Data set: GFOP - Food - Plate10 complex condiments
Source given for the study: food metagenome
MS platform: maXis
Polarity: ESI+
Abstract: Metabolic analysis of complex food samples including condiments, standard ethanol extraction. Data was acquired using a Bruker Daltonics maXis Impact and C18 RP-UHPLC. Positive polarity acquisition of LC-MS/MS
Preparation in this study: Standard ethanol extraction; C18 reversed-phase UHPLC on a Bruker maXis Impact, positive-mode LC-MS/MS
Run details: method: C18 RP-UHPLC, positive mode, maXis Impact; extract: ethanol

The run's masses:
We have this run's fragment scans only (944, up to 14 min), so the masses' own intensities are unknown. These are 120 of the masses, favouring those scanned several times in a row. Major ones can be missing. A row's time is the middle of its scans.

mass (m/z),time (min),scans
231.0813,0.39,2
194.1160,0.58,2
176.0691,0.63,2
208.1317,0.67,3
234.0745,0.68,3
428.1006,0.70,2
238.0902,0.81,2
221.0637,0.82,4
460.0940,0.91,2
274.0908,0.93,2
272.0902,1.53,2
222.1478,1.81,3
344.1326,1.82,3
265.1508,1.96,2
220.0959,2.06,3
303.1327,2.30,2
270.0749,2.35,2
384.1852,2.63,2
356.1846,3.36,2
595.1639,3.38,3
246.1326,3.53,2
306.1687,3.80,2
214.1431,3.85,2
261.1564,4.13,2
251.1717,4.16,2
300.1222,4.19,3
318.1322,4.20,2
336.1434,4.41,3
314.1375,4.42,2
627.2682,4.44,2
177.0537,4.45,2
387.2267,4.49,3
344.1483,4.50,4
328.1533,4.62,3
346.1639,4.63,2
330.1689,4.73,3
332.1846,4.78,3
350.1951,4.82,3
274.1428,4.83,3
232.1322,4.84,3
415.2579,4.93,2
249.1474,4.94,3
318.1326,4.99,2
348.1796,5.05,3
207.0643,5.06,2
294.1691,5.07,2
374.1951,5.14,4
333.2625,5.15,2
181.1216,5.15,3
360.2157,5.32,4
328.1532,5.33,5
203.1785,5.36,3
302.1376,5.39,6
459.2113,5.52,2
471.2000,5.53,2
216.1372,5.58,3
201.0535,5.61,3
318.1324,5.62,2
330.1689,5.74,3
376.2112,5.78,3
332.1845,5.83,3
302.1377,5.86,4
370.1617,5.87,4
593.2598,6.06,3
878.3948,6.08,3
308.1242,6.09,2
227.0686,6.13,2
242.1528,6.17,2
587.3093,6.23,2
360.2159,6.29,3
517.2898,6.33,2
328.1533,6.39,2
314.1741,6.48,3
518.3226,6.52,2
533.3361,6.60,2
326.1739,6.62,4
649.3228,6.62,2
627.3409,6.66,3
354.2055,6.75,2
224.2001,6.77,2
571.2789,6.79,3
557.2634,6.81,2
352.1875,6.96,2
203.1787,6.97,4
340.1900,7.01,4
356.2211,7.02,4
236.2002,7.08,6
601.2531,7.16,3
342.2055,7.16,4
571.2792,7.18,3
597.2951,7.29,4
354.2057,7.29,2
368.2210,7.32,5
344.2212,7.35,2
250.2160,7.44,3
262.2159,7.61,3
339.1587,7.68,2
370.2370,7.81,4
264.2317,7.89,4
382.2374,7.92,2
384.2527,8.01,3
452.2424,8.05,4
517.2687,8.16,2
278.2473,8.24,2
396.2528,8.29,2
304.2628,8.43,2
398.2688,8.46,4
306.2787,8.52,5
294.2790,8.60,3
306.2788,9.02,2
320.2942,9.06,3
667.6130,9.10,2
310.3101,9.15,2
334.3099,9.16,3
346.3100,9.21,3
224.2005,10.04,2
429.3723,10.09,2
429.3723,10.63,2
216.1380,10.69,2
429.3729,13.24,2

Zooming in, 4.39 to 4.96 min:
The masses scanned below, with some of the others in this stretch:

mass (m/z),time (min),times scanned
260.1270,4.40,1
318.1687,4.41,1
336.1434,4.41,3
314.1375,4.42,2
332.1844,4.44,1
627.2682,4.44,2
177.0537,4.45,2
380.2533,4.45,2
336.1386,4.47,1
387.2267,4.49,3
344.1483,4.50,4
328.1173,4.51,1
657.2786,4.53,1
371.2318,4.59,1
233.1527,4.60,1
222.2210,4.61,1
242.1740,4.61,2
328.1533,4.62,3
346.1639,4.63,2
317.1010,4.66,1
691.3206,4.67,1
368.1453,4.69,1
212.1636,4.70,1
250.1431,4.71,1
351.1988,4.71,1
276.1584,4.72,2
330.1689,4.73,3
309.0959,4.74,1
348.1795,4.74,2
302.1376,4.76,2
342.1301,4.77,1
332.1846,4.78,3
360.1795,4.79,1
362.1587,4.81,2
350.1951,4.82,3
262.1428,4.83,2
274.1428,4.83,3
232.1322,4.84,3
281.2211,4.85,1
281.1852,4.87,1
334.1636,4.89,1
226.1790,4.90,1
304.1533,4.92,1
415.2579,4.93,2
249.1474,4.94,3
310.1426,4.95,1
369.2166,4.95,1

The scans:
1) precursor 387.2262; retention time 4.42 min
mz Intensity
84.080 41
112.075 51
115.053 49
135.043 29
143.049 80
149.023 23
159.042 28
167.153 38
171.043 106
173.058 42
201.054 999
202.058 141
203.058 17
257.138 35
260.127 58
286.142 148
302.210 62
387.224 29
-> Likely formula C22H30N2O4 ([M+H]+, ion C22H31N2O4+). (p = 0.78).
Fragment ions: 84.080 C5H10N+ | 112.075 C6H10NO+ | 115.053 C9H7+ | 143.049 C10H7O+ | 171.043 C11H7O2+ | 173.058 C11H9O2+ | 201.054 C12H9O3+ (C10H22N2O lost) | 260.127 C15H18NO3+ (C7H13NO lost) | 286.142 C17H20NO3+ (C5H11NO lost) | 302.210 C19H28NO2+ (C3H3NO2 lost) | 387.224 precursor

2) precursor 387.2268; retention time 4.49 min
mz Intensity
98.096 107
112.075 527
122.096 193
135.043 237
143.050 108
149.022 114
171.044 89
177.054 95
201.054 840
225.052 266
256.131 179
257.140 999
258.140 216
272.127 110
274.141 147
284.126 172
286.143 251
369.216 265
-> Tentative composition C22H31N2O4+. (p = 0.57).
Fragment ions: 98.096 C6H12N+ | 112.075 C6H10NO+ | 122.096 C8H12N+ | 149.022 C8H5O3+ | 171.044 C11H7O2+ | 177.054 C10H9O3+ | 201.054 C12H9O3+ (C10H22N2O lost) | 256.131 C16H18NO2+ (C6H13NO2 lost) | 257.140 C16H19NO2+• | 258.140 C20H18+• | 272.127 C16H18NO3+ (C6H13NO lost) | 274.141 C16H20NO3+ (C6H11NO lost) | 284.126 C17H18NO3+ (C5H13NO lost) | 286.143 C17H20NO3+ (C5H11NO lost) | 369.216 C22H29N2O3+ (H2O lost)

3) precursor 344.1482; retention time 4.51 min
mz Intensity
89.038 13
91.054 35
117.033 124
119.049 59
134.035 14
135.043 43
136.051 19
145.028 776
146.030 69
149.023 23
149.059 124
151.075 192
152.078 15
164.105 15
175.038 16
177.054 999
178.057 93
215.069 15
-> [M+H]+ of n-feruloyl-3-methoxytyramine (C19H21NO5); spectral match. COc1cc(C=CC(O)=NCCc2ccc(O)c(OC)c2)ccc1O A positional isomer or stereoisomer could give the same spectrum. (Cinnamic acids and derivatives).
Fragment ions: 117.033 C8H5O+ | 119.049 C8H7O+ | 145.028 C9H5O2+ (C10H17NO3 lost) | 149.059 C9H9O2+ (C10H13NO3 lost) | 151.075 C9H11O2+ (C10H11NO3 lost) | 177.054 C10H9O3+ (C9H13NO2 lost)

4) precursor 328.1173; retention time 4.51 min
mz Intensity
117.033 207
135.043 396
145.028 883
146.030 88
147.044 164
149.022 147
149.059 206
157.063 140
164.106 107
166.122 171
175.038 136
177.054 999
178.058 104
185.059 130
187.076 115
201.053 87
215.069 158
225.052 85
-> Likely formula C18H17NO5 ([M+H]+, ion C18H18NO5+). (p = 0.77).
Fragment ions: 117.033 C8H5O+ | 145.028 C9H5O2+ (C9H13NO3 lost) | 147.044 C9H7O2+ (C9H11NO3 lost) | 149.022 C8H5O3+ (C10H13NO2 lost) | 149.059 C9H9O2+ (C9H9NO3 lost) | 157.063 C11H9O+ (C7H9NO4 lost) | 164.106 C10H14NO+ (C8H4O4 lost) | 175.038 C10H7O3+ (C8H11NO2 lost) | 177.054 C10H9O3+ (C8H9NO2 lost) | 185.059 C12H9O2+ (C6H9NO3 lost) | 201.053 C12H9O3+ (C6H9NO2 lost) | 215.069 C13H11O3+ (C5H7NO2 lost) | 225.052 C14H9O3+ (C4H9NO2 lost)

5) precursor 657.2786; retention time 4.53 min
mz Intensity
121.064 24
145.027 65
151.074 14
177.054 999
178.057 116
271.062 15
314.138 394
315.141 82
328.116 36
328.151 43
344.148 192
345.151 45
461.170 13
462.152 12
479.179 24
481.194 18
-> Candidate ion formulas, none certain: C37H41N2O9+ 0.11. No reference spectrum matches.

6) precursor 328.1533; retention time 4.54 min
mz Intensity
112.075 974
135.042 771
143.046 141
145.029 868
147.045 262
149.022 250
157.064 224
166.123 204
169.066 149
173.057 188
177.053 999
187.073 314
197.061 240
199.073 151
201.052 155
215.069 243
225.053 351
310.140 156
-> Likely formula C19H21NO4 ([M+H]+, ion C19H22NO4+). This scan alone may not settle the call. (p = 0.90).
Fragment ions: 112.075 C6H10NO+ | 145.029 C9H5O2+ (C10H17NO2 lost) | 149.022 C8H5O3+ (C11H17NO lost) | 157.064 C11H9O+ (C8H13NO3 lost) | 166.123 C10H16NO+ (C9H6O3 lost) | 177.053 C10H9O3+ (C9H13NO lost) | 215.069 C13H11O3+ (C6H11NO lost) | 225.053 C14H9O3+ (C5H13NO lost)
Candidates for C19H21NO4 [M+H]+, with the chance of each: O=C(C=CC=CC1OC1c1ccc2c(c1)OCO2)N1CCCCC1 (in silico): 0.09 | O=C(C=CC1OC1C=Cc1ccc2c(c1)OCO2)N1CCCCC1 (in silico): 0.03 | other: 0.88

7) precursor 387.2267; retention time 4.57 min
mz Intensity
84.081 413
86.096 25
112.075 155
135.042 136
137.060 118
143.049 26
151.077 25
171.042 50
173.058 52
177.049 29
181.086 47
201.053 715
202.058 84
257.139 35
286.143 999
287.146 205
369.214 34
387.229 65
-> Likely formula C22H30N2O4 ([M+H]+, ion C22H31N2O4+). This scan alone may not settle the call. (p = 0.72).
Fragment ions: 84.081 C5H10N+ | 112.075 C6H10NO+ | 171.042 C11H7O2+ | 173.058 C11H9O2+ | 181.086 C10H13O3+ | 201.053 C12H9O3+ (C10H22N2O lost) | 286.143 C17H20NO3+ (C5H11NO lost) | 387.229 precursor

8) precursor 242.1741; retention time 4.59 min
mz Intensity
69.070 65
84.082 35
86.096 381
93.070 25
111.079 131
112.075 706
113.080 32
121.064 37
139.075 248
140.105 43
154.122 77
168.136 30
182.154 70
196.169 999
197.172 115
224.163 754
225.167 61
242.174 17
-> Likely formula C13H23NO3 ([M+H]+, ion C13H24NO3+). (p = 0.96).
Fragment ions: 69.070 C5H9+ (C8H15NO3 lost) | 86.096 C5H12N+ (C8H12O3 lost) | 111.079 C7H11O+ (C6H13NO2 lost) | 112.075 C6H10NO+ (C7H14O2 lost) | 139.075 C8H11O2+ (C5H13NO lost) | 154.122 C9H16NO+ (C4H8O2 lost) | 182.154 C11H20NO+ (C2H4O2 lost) | 196.169 C12H22NO+ (CH2O2 lost) | 224.163 C13H22NO2+ (H2O lost) | 242.174 precursor
Candidates for C13H23NO3 [M+H]+, with the chance of each: O=C(O)CCCCCCC(=O)N1CCCCC1 (in silico): 0.19 | other: 0.81

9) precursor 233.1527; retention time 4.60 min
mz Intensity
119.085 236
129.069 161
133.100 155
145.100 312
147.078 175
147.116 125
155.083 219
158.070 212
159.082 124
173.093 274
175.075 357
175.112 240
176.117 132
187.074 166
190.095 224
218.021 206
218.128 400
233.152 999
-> The ion is C15H21O2+.

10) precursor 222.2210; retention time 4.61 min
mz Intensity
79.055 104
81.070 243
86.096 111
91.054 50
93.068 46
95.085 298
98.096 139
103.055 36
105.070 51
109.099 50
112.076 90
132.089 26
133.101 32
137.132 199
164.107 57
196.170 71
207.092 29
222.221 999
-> Likely formula C15H27N ([M+H]+, ion C15H28N+). (p = 0.79).
Fragment ions: 79.055 C6H7+ (C9H21N lost) | 81.070 C6H9+ (C9H19N lost) | 86.096 C5H12N+ (C10H16 lost) | 91.054 C7H7+ | 95.085 C7H11+ (C8H17N lost) | 98.096 C6H12N+ (C9H16 lost) | 105.070 C8H9+ | 137.132 C10H17+ (C5H11N lost) | 222.221 precursor

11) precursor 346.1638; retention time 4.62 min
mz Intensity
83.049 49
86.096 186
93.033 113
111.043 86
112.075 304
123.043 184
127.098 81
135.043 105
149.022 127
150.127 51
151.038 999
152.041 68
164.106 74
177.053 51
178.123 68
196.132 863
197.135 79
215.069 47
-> The ion is C19H24NO5+. (p = 0.99).
Fragment ions: 83.049 C5H7O+ | 86.096 C5H12N+ | 93.033 C6H5O+ | 111.043 C6H7O2+ | 112.075 C6H10NO+ | 123.043 C7H7O2+ | 149.022 C8H5O3+ (C11H19NO2 lost) | 150.127 C10H16N+ (C9H8O5 lost) | 151.038 C8H7O3+ (C11H17NO2 lost) | 164.106 C10H14NO+ (C9H10O4 lost) | 177.053 C10H9O3+ (C9H15NO2 lost) | 178.123 C11H16NO+ (C8H8O4 lost) | 196.132 C11H18NO2+ (C8H6O3 lost) | 215.069 C13H11O3+ (C6H13NO2 lost)

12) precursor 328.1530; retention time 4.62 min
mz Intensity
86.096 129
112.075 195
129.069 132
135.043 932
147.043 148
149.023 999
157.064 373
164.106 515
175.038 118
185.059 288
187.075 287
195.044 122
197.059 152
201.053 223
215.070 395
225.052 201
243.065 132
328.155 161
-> The ion is C19H22NO4+. (p = 0.99). Likely class: Benzodioxoles.
Fragment ions: 86.096 C5H12N+ | 112.075 C6H10NO+ | 129.069 C10H9+ (C9H13NO4 lost) | 147.043 C9H7O2+ (C10H15NO2 lost) | 149.023 C8H5O3+ (C11H17NO lost) | 157.064 C11H9O+ (C8H13NO3 lost) | 164.106 C10H14NO+ (C9H8O3 lost) | 175.038 C10H7O3+ (C9H15NO lost) | 185.059 C12H9O2+ (C7H13NO2 lost) | 187.075 C12H11O2+ (C7H11NO2 lost) | 195.044 C13H7O2+ (C6H15NO2 lost) | 197.059 C13H9O2+ (C6H13NO2 lost) | 201.053 C12H9O3+ (C7H13NO lost) | 215.070 C13H11O3+ (C6H11NO lost) | 225.052 C14H9O3+ (C5H13NO lost) | 243.065 C14H11O4+ (C5H11N lost) | 328.155 precursor

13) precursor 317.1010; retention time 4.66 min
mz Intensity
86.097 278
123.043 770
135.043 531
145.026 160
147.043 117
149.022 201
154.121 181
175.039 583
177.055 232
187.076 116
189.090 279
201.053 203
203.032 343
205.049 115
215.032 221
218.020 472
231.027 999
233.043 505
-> Small ions: 86.097 C5H12N+. Formula: undetermined. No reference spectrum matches.

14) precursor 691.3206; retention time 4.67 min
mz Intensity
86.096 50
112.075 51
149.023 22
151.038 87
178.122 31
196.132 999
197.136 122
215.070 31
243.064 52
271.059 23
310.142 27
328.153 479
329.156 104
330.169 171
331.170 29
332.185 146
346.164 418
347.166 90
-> Tentative composition C38H47N2O10+. This ion alone may not settle the call. (p = 0.89).
Fragment ions: 86.096 C5H12N+ | 112.075 C6H10NO+ | 151.038 C8H7O3+ | 196.132 C11H18NO2+ | 243.064 C14H11O4+ | 328.153 C19H22NO4+ | 330.169 C19H24NO4+ | 332.185 C19H26NO4+ | 346.164 C19H24NO5+

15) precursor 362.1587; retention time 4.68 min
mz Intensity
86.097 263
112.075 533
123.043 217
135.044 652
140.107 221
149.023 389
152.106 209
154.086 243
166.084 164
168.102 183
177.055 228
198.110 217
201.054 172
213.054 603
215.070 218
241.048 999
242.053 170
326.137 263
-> Tentative composition C19H24NO6+. (p = 0.77).
Fragment ions: 86.097 C5H12N+ | 112.075 C6H10NO+ | 123.043 C7H7O2+ | 140.107 C8H14NO+ | 149.023 C8H5O3+ | 152.106 C9H14NO+ | 154.086 C8H12NO2+ | 168.102 C9H14NO2+ (C10H10O4 lost) | 177.055 C10H9O3+ (C9H15NO3 lost) | 201.054 C12H9O3+ (C7H15NO3 lost) | 213.054 C13H9O3+ (C6H15NO3 lost) | 215.070 C13H11O3+ (C6H13NO3 lost) | 326.137 C19H20NO4+ (2 H2O lost)

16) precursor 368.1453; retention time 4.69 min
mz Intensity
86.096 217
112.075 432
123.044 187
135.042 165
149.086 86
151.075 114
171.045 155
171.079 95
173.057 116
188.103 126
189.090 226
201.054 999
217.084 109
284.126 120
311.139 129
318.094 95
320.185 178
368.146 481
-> Tentative composition C19H23NNaO5+. (p = 0.50).
Fragment ions: 86.096 C5H12N+ | 112.075 C6H10NO+ | 123.044 C7H7O2+ | 151.075 C9H11O2+ | 171.079 C12H11O+ (C7H12NNaO4 lost) | 173.057 C9H10NaO2+ (C10H13NO3 lost) | 188.103 C10H15NNaO+ (C9H8O4 lost) | 189.090 C12H13O2+ (C7H10NNaO3 lost) | 201.054 C12H9O3+ (C7H14NNaO2 lost) | 217.084 C13H13O3+ (C6H10NNaO2 lost) | 368.146 precursor

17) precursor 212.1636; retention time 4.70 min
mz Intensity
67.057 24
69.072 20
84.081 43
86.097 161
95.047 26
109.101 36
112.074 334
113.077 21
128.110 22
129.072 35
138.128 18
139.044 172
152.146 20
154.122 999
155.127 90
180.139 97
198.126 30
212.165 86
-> The ion is C12H22NO2+. (p = 0.97).
Fragment ions: 84.081 C5H10N+ (C7H12O2 lost) | 86.097 C5H12N+ (C7H10O2 lost) | 112.074 C6H10NO+ (C6H12O lost) | 154.122 C9H16NO+ (C3H6O lost) | 212.165 precursor

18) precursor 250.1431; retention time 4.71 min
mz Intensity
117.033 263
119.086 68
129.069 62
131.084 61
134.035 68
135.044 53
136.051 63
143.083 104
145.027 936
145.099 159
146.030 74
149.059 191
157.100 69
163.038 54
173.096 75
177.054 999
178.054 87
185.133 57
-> The ion is C14H20NO3+. (p = 1.00). Likely class: Cinnamic acids and derivatives.
Fragment ions: 117.033 C8H5O+ (C6H15NO2 lost) | 119.086 C9H11+ (C5H9NO3 lost) | 129.069 C10H9+ (C4H11NO3 lost) | 131.084 C10H11+ (C4H9NO3 lost) | 149.059 C9H9O2+ (C5H11NO lost) | 157.100 C12H13+ (C2H7NO3 lost) | 163.038 C9H7O3+ (C5H13N lost) | 173.096 C12H13O+ (C2H7NO2 lost) | 177.054 C10H9O3+ (C4H11N lost)

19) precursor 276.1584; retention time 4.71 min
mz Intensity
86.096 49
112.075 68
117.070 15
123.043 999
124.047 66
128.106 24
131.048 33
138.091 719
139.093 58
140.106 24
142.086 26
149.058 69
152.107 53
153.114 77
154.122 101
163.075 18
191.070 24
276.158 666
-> Level 3: related to the [M+H]+ ion of Piperanine, O=C(C=CCCc1ccc2c(c1)OCO2)N1CCCCC1, with -C (-12.0000 Da). Formula C16H21NO3, [M+H]+. Treat the relationship as a lead only.
Fragment ions: 86.096 C5H12N+ (C11H10O3 lost) | 112.075 C6H10NO+ (C10H12O2 lost) | 117.070 C9H9+ (C7H13NO3 lost) | 123.043 C7H7O2+ (C9H15NO lost) | 128.106 C7H14NO+ (C9H8O2 lost) | 131.048 C9H7O+ (C7H15NO2 lost) | 138.091 C8H12NO+ (C8H10O2 lost) | 140.106 C8H14NO+ (C8H8O2 lost) | 149.058 C9H9O2+ (C7H13NO lost) | 152.107 C9H14NO+ (C7H8O2 lost) | 154.122 C9H16NO+ (C7H6O2 lost) | 163.075 C10H11O2+ (C6H11NO lost) | 191.070 C11H11O3+ (C5H11N lost) | 276.158 precursor

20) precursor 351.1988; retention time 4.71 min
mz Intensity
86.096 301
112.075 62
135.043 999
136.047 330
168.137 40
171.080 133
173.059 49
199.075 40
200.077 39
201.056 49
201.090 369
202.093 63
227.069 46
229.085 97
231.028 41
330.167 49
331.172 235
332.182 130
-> Likely formula C19H27NO5 ([M+H]+, ion C19H28NO5+). The selected precursor is its M+1 isotope peak. (p = 0.72)

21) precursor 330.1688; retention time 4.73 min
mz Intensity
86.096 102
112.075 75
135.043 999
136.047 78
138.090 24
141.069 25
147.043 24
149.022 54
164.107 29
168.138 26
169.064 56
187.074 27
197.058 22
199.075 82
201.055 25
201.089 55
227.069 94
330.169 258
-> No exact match. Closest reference: Piperanine, O=C(C=CCCc1ccc2c(c1)OCO2)N1CCCCC1 ([M+H]+ 288.1594), shifted by +42.0106 (+C2H2O). Likely C19H23NO4, observed as [M+H]+. Treat the relationship as a lead only.
Fragment ions: 86.096 C5H12N+ | 112.075 C6H10NO+ | 138.090 C8H12NO+ (C11H12O3 lost) | 187.074 C12H11O2+ (C7H13NO2 lost) | 330.169 precursor

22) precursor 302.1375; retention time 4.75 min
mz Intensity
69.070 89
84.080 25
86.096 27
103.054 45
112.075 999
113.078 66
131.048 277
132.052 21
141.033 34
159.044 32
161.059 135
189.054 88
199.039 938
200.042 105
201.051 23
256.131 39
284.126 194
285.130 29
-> Level 2: C17H19NO4 | [M+H]+ | O=C(C1OC1C=Cc1ccc2c(c1)OCO2)N1CCCCC1.
Fragment ions: 84.080 C5H10N+ tetrahydropyridinium (piperidine type) | 86.096 C5H12N+ (*N1CCCCC1) | 103.054 C8H7+ (C9H13NO4 lost) | 112.075 C6H10NO+ (*C(=O)N1CCCCC1) | 131.048 C9H7O+ (C8H13NO3 lost) | 159.044 C10H7O2+ (C7H13NO2 lost) | 161.059 C10H9O2+ (C7H11NO2 lost) | 189.054 C11H9O3+ (*C1OC1C=Cc1ccc2c(c1)OCO2) | 199.039 C12H7O3+ (C5H13NO lost) | 256.131 C16H18NO2+ (CH2O2 lost) | 284.126 C17H18NO3+ (H2O lost)

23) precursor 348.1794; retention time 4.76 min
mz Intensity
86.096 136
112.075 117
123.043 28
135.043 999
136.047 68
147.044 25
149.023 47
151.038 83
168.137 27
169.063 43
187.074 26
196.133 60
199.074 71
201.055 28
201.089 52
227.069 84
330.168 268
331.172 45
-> Likely formula C19H25NO5 ([M+H]+, ion C19H26NO5+). (p = 0.98).
Fragment ions: 86.096 C5H12N+ | 112.075 C6H10NO+ | 149.023 C8H5O3+ (C11H21NO2 lost) | 151.038 C8H7O3+ (C11H19NO2 lost) | 169.063 C12H9O+ (C7H17NO4 lost) | 196.133 C11H18NO2+ (C8H8O3 lost) | 199.074 C13H11O2+ (C6H15NO3 lost) | 201.089 C13H13O2+ (C6H13NO3 lost) | 330.168 C19H24NO4+ (H2O lost)
Candidates for C19H25NO5 [M+H]+, with the chance of each: O=C(C=CCCC(O)C(O)c1ccc2c(c1)OCO2)N1CCCCC1 (in silico): 0.18 | other: 0.82

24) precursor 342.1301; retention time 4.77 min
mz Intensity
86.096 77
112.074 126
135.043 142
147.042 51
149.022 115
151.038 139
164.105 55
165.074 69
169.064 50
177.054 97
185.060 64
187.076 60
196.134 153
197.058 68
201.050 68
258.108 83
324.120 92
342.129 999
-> Tentative composition C17H21NNaO5+. (p = 0.57).
Fragment ions: 86.096 C5H12N+ | 112.074 C6H10NO+ | 149.022 C8H5O3+ (C9H16NNaO2 lost) | 151.038 C8H7O3+ (C9H14NNaO2 lost) | 164.105 C10H14NO+ (C7H7NaO4 lost) | 165.074 C6H13O5+ (C11H8NNa lost) | 169.064 C12H9O+ (C5H12NNaO4 lost) | 177.054 C10H9O3+ (C7H12NNaO2 lost) | 197.058 C13H9O2+ | 201.050 C10H10NaO3+ (C7H11NO2 lost) | 258.108 C13H17NNaO3+ (C4H4O2 lost) | 324.120 C17H19NNaO4+ (H2O lost) | 342.129 precursor

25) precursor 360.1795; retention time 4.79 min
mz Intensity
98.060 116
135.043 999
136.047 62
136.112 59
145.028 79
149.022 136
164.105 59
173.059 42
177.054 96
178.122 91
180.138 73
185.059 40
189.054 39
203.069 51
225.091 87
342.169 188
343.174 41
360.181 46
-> Likely formula C20H25NO5 ([M+H]+, ion C20H26NO5+). (p = 0.94).
Fragment ions: 98.060 C5H8NO+ | 136.112 C9H14N+ | 145.028 C9H5O2+ | 149.022 C8H5O3+ | 173.059 C11H9O2+ (C9H17NO3 lost) | 177.054 C10H9O3+ (C10H17NO2 lost) | 178.122 C11H16NO+ (C9H10O4 lost) | 180.138 C11H18NO+ (C9H8O4 lost) | 185.059 C12H9O2+ (C8H17NO3 lost) | 203.069 C12H11O3+ (C8H15NO2 lost) | 225.091 C15H13O2+ (C5H13NO3 lost) | 342.169 C20H24NO4+ (H2O lost) | 360.181 precursor
Candidates for C20H25NO5 [M+H]+, with the chance of each: O=C(C=CC=CCCC(O)C(O)c1ccc2c(c1)OCO2)N1CCCC1 (in silico): 0.21 | other: 0.79

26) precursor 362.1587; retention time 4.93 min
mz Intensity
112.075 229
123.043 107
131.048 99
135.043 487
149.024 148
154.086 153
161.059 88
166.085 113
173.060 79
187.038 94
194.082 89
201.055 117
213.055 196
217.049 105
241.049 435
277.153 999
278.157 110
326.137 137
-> Tentative composition C19H24NO6+.

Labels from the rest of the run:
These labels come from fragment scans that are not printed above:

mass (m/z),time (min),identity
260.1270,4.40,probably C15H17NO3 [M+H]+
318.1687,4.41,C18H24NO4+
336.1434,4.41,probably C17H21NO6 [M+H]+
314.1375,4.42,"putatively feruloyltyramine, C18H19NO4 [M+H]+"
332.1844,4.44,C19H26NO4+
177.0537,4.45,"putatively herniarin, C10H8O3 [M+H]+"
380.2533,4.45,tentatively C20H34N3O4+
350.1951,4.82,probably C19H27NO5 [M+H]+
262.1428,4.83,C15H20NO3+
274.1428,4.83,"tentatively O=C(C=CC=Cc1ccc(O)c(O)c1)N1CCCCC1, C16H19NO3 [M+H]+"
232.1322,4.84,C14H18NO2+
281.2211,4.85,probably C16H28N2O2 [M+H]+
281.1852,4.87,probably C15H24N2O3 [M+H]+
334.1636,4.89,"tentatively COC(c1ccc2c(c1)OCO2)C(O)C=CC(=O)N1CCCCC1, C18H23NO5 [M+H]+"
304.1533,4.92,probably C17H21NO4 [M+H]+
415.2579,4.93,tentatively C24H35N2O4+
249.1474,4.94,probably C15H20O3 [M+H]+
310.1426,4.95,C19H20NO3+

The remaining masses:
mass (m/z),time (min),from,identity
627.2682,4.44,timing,probably [2M+H]+ of the molecule that gives 314.1375 (putatively feruloyltyramine)
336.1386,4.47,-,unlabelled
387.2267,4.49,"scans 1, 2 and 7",probably C22H30N2O4 [M+H]+
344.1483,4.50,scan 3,"putatively n-feruloyl-3-methoxytyramine, C19H21NO5 [M+H]+"
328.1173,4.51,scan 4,probably C18H17NO5 [M+H]+
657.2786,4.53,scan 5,unlabelled
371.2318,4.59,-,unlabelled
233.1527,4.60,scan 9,probably C15H21O2+
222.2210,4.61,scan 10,probably C15H27N [M+H]+
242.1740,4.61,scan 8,probably C13H23NO3 [M+H]+
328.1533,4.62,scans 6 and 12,probably C19H21NO4 [M+H]+
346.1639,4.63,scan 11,C19H24NO5+
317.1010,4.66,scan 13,unlabelled
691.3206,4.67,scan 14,tentatively C38H47N2O10+
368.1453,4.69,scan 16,tentatively C19H23NNaO5+
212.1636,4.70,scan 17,C12H22NO2+
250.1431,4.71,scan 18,C14H20NO3+
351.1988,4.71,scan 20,perhaps an isotope peak of C19H28NO5+
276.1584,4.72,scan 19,probably C16H21NO3 [M+H]+
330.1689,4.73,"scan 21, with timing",probably [M+H-H2O]+ of the molecule that gives 348.1795 (C19H25NO5)
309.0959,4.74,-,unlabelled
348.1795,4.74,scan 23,probably C19H25NO5 [M+H]+
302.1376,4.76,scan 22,"putatively O=C(C1OC1C=Cc1ccc2c(c1)OCO2)N1CCCCC1, C17H19NO4 [M+H]+"
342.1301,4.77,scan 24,tentatively C17H21NNaO5+
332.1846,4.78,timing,probably [M+H-H2O]+ of the molecule that gives 350.1951 (C19H27NO5)
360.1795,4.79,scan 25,probably C20H25NO5 [M+H]+
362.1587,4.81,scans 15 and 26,tentatively C19H24NO6+
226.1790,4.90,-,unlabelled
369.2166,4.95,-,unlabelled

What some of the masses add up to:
- At 4.42 min, 2 masses probably come from one molecule, putatively feruloyltyramine (C18H19NO4): 314.1375 [M+H]+ and 627.2682 [2M+H]+.
- At 4.74 min, 2 masses probably come from one molecule, C19H25NO5: 348.1795 [M+H]+ and 330.1689 [M+H-H2O]+.
- At 4.82 min, 2 masses probably come from one molecule, C19H27NO5: 350.1951 [M+H]+ and 332.1846 [M+H-H2O]+.